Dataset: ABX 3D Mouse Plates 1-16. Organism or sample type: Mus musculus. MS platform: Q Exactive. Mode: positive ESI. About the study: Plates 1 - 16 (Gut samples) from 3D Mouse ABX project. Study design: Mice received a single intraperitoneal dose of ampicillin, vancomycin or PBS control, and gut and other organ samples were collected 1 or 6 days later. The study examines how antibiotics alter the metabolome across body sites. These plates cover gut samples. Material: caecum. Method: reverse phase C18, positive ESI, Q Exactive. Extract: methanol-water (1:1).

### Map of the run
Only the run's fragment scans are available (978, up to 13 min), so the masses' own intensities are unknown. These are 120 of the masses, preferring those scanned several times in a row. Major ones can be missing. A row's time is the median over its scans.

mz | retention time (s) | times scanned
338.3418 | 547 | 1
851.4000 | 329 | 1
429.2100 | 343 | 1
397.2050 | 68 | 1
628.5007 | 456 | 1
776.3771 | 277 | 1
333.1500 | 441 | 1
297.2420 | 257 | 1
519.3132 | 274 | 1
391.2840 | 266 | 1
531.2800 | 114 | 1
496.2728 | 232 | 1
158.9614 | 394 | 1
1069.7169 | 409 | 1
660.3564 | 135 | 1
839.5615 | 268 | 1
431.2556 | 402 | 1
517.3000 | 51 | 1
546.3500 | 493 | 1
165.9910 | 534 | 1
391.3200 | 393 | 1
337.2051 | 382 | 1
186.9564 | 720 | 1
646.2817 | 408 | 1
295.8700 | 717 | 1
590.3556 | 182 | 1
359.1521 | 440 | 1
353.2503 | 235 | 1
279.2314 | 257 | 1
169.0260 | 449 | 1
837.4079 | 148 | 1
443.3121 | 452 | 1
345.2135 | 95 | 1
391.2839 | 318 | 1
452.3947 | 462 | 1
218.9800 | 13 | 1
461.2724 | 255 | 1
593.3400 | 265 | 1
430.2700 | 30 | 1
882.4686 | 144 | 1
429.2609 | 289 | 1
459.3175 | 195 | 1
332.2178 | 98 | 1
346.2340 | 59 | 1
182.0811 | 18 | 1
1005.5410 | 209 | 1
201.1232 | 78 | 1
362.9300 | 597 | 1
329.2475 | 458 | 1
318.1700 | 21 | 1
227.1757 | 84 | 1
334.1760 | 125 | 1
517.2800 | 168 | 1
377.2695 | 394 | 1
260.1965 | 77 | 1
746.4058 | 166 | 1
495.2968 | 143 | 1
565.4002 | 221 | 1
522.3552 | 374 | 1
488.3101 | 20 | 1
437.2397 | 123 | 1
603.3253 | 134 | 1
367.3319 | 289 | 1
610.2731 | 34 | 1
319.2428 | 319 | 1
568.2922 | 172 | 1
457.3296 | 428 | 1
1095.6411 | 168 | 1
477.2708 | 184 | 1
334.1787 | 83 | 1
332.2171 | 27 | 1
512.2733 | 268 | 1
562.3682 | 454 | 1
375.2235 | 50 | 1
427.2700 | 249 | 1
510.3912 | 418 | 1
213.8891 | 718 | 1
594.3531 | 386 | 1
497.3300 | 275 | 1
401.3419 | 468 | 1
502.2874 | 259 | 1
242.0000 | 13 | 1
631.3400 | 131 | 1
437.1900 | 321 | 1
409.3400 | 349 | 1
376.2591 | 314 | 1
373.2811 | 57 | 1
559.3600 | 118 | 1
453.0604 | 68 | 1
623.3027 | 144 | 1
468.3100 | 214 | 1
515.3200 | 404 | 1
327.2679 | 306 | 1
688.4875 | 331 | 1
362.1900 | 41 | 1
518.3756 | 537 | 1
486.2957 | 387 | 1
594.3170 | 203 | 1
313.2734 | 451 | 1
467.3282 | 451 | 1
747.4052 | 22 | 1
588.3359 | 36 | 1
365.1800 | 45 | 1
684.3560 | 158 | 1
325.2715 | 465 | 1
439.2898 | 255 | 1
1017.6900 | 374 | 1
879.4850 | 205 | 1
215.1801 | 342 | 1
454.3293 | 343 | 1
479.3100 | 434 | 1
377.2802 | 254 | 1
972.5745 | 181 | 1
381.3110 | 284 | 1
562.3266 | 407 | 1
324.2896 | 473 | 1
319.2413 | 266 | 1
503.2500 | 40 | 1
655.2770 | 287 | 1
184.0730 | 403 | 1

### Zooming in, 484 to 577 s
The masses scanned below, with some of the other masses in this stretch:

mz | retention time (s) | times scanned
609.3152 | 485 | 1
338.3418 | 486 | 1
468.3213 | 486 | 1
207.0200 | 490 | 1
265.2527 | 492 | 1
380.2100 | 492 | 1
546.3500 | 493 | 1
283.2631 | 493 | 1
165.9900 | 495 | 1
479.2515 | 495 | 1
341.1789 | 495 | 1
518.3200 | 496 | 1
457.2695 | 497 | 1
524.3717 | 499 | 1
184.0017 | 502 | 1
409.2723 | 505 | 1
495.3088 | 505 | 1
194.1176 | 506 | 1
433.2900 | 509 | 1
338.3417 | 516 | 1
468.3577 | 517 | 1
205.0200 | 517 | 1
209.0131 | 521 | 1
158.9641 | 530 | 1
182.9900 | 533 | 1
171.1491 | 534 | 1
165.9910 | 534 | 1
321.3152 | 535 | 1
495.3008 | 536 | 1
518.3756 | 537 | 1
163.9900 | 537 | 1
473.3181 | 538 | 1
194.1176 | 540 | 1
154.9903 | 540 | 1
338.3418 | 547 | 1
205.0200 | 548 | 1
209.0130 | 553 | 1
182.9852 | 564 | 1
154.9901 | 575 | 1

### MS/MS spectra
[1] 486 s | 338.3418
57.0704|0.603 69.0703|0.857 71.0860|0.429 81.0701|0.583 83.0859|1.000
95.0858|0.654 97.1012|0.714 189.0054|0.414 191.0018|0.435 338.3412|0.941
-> Likely formula C22H43NO ([M+H]+, ion C22H44NO+). (p = 0.90). Class: Fatty Acyls.
Assigned peaks: 57.0704 = C4H9+; 69.0703 = C5H9+; 71.0860 = C5H11+; 81.0701 = C6H9+; 83.0859 = C6H11+; 95.0858 = C7H11+; 97.1012 = C7H13+; 338.3412 = C22H44NO+ (precursor)

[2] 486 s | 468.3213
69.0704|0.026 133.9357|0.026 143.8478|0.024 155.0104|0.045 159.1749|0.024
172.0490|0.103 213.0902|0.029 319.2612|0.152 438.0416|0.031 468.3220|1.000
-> Low-mass fragments fit 159.1749 C10H23O+, 69.0704 C5H9+. No confident formula. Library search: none.

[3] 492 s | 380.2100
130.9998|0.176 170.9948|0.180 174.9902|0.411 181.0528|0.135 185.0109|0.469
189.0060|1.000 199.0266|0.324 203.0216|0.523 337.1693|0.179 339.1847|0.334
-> Likely metal adduct ion. (p = 0.87)

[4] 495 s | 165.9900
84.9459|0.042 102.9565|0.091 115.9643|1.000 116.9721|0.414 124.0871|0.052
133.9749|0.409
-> Likely inorganic or metal-containing ion. (p = 0.80)

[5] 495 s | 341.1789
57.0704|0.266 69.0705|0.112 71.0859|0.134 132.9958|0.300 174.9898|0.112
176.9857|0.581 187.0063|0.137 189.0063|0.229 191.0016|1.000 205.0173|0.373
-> Low-mass fragments fit 71.0859 C5H11+, 69.0705 C5H9+, 57.0704 C4H9+. No confident formula. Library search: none.

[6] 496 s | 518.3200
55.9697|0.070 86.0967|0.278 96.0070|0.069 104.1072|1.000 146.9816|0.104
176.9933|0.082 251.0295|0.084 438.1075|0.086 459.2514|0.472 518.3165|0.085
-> Likely the lipid LPC 16:0 (C24H50NO7P, [M+Na]+). (p = 0.71).
Assigned peaks: 86.0967 = C5H12N+; 104.1072 = C5H14NO+; 146.9816 = C2H5NaO4P+; 176.9933 = C3H7NaO5P+; 251.0295 = C6H13NaO7P+; 518.3165 = C24H50NNaO7P+ (precursor)

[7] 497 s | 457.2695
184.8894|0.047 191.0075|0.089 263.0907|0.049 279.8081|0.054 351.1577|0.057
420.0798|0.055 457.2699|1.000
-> Tentative composition C22H43NaO6P+. A better scan would help confirm this.

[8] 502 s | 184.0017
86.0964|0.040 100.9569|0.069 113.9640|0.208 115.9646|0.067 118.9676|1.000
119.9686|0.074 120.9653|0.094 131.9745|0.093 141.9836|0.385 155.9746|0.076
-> Likely inorganic or metal-containing ion. (p = 0.80)

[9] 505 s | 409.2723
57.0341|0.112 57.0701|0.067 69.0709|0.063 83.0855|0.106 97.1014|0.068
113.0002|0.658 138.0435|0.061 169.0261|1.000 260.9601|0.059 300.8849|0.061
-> Likely formula C20H41O6P ([M+H]+, ion C20H42O6P+). (p = 0.87).
Chance of each structure for C20H41O6P [M+H]+: CCCCCCCCCCCCCCCC1OCC(COP(=O)(O)OC)O1 (in silico) (0.19); not listed (0.81)
Assigned peaks: 57.0341 = C3H5O+; 57.0701 = C4H9+; 69.0709 = C5H9+; 83.0855 = C6H11+; 97.1014 = C7H13+; 113.0002 = CH6O4P+; 169.0261 = C4H10O5P+

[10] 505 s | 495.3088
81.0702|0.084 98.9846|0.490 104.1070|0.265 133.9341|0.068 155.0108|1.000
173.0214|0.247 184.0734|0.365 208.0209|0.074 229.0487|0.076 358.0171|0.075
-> Low-mass fragments fit 104.1070 C5H14NO+, 81.0702 C6H9+. Possible markers: 104.1070 (choline). No confident formula. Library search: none.

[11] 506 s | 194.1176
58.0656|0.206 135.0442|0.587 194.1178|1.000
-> [M]+ of C11H16NO2; best candidate, uncertain: (4-carboxyphenyl)methyl-trimethylazanium, C[N+](C)(C)Cc1ccc(C(=O)O)cc1. (p = 0.58).
Chance of each structure for C11H16NO2 [M]+: (4-carboxyphenyl)methyl-trimethylazanium, C[N+](C)(C)Cc1ccc(C(=O)O)cc1 (0.58); (3-carboxyphenyl)methyl-trimethylazanium, C[N+](C)(C)Cc1cccc(C(=O)O)c1 (0.06); not listed (0.36)
Assigned peaks: 58.0656 = C3H8N+; 135.0442 = C8H7O2+; 194.1178 = C11H16NO2+ (precursor)

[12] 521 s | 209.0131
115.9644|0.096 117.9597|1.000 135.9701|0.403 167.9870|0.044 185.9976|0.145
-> Likely inorganic or metal-containing ion. (p = 0.80)

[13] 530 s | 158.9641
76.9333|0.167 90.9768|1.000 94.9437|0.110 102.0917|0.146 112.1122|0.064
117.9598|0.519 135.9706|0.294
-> Likely salt cluster ion. (p = 0.80)

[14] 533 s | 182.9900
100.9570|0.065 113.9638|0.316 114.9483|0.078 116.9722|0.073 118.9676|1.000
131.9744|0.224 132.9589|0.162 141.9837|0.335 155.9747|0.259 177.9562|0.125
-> Likely inorganic or metal-containing ion. (p = 0.80)

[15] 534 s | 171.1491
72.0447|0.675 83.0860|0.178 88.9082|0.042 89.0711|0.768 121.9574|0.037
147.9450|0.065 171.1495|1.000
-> Likely formula C9H18N2O ([M+H]+, ion C9H19N2O+). (p = 0.89).
Chance of each structure for C9H18N2O [M+H]+: 3-Cyclohexyl-1,1-dimethylurea, CN(C)C(=O)NC1CCCCC1 (0.28); not listed (0.72)
Assigned peaks: 72.0447 = C3H6NO+; 83.0860 = C6H11+; 89.0711 = C3H9N2O+; 171.1495 = C9H19N2O+ (precursor)

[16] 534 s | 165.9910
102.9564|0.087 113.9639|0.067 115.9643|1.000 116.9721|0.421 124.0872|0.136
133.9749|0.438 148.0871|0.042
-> Likely inorganic or metal-containing ion. (p = 0.80)

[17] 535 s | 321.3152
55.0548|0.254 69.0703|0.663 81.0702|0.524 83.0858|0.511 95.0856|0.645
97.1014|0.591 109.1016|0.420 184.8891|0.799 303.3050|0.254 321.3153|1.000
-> The ion is C22H41O+. (p = 1.00).
Assigned peaks: 55.0548 = C4H7+; 69.0703 = C5H9+; 81.0702 = C6H9+; 83.0858 = C6H11+; 95.0856 = C7H11+; 97.1014 = C7H13+; 109.1016 = C8H13+; 303.3050 = C22H39+; 321.3153 = C22H41O+ (precursor)

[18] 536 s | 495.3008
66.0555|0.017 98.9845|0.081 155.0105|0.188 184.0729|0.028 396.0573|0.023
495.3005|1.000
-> The ion is C29H45NaO3P+. This ion alone may not settle the call.

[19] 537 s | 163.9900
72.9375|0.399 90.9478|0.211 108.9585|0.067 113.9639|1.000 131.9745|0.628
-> Likely inorganic or metal-containing ion. (p = 0.80)

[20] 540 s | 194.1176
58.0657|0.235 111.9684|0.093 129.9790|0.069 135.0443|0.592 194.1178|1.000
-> [M]+ of C11H16NO2; best candidate, uncertain: (4-carboxyphenyl)methyl-trimethylazanium, C[N+](C)(C)Cc1ccc(C(=O)O)cc1. (p = 0.58).
Chance of each structure for C11H16NO2 [M]+: (4-carboxyphenyl)methyl-trimethylazanium, C[N+](C)(C)Cc1ccc(C(=O)O)cc1 (0.58); (3-carboxyphenyl)methyl-trimethylazanium, C[N+](C)(C)Cc1cccc(C(=O)O)c1 (0.06); not listed (0.36)
Assigned peaks: 58.0657 = C3H8N+; 135.0443 = C8H7O2+; 194.1178 = C11H16NO2+ (precursor)

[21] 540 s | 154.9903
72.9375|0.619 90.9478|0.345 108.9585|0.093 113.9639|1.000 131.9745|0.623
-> Likely inorganic or metal-containing ion. (p = 0.80)

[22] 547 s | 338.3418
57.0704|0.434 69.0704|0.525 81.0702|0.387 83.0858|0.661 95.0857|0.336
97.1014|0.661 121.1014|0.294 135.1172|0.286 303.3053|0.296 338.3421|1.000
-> Likely formula C22H43NO ([M+H]+, ion C22H44NO+). (p = 0.95).
Assigned peaks: 57.0704 = C4H9+; 69.0704 = C5H9+; 81.0702 = C6H9+; 83.0858 = C6H11+; 95.0857 = C7H11+; 97.1014 = C7H13+; 121.1014 = C9H13+; 135.1172 = C10H15+; 303.3053 = C22H39+; 338.3421 = C22H44NO+ (precursor)

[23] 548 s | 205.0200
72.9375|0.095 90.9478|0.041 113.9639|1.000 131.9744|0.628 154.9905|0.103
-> Likely inorganic or metal-containing ion. (p = 0.80)

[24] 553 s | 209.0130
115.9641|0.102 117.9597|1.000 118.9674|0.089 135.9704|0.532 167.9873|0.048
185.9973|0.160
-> Likely inorganic or metal-containing ion. (p = 0.80)

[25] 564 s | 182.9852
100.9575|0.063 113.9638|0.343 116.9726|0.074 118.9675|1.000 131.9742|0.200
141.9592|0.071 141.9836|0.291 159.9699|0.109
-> Likely inorganic or metal-containing ion. (p = 0.80)

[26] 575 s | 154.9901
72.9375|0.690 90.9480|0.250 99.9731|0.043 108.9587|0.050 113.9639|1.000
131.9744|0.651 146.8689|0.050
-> Likely inorganic or metal-containing ion. (p = 0.80)

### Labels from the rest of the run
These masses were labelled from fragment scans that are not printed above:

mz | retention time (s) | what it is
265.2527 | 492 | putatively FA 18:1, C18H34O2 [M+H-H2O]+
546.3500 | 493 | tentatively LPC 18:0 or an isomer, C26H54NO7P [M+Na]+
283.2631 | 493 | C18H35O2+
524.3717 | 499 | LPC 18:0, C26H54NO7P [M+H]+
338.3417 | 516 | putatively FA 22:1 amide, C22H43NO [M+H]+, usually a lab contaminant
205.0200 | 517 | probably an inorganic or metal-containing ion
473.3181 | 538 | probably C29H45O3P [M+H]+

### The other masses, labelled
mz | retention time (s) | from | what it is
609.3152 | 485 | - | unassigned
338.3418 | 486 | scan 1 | probably C22H43NO [M+H]+
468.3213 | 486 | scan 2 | unassigned
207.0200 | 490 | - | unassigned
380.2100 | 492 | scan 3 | probably a metal adduct ion
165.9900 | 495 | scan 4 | probably an inorganic or metal-containing ion
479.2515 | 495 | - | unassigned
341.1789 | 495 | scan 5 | unassigned
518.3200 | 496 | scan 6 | likely LPC 16:0, C24H50NO7P [M+Na]+
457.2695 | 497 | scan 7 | tentatively C22H43NaO6P+
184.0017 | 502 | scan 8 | probably an inorganic or metal-containing ion
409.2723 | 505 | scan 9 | probably C20H41O6P [M+H]+
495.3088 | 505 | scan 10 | unassigned
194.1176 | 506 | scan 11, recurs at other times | tentatively (4-carboxyphenyl)methyl-trimethylazanium, C11H16NO2 [M]+, usually a lab contaminant (perhaps background, or a peak's tail)
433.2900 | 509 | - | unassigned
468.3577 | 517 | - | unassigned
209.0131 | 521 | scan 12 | probably an inorganic or metal-containing ion
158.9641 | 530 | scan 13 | probably a salt cluster ion
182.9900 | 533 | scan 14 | probably an inorganic or metal-containing ion
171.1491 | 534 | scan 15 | probably C9H18N2O [M+H]+
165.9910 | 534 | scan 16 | probably an inorganic or metal-containing ion
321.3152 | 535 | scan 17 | C22H41O+
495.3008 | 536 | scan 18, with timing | probably [M+Na]+ of the molecule that gives 473.3181 (C29H45O3P)
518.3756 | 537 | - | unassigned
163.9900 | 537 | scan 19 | probably an inorganic or metal-containing ion
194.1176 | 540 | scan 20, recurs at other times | tentatively (4-carboxyphenyl)methyl-trimethylazanium, C11H16NO2 [M]+, usually a lab contaminant (perhaps background, or a peak's tail)
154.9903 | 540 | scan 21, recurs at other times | probably an inorganic or metal-containing ion (perhaps background, or a peak's tail)
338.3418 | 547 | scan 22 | probably C22H43NO [M+H]+
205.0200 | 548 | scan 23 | probably an inorganic or metal-containing ion
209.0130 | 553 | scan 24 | probably an inorganic or metal-containing ion
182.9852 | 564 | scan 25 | probably an inorganic or metal-containing ion
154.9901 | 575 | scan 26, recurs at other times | probably an inorganic or metal-containing ion (perhaps background, or a peak's tail)

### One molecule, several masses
- At 538 s, 2 masses probably come from one molecule, C29H45O3P: 473.3181 [M+H]+ and 495.3008 [M+Na]+.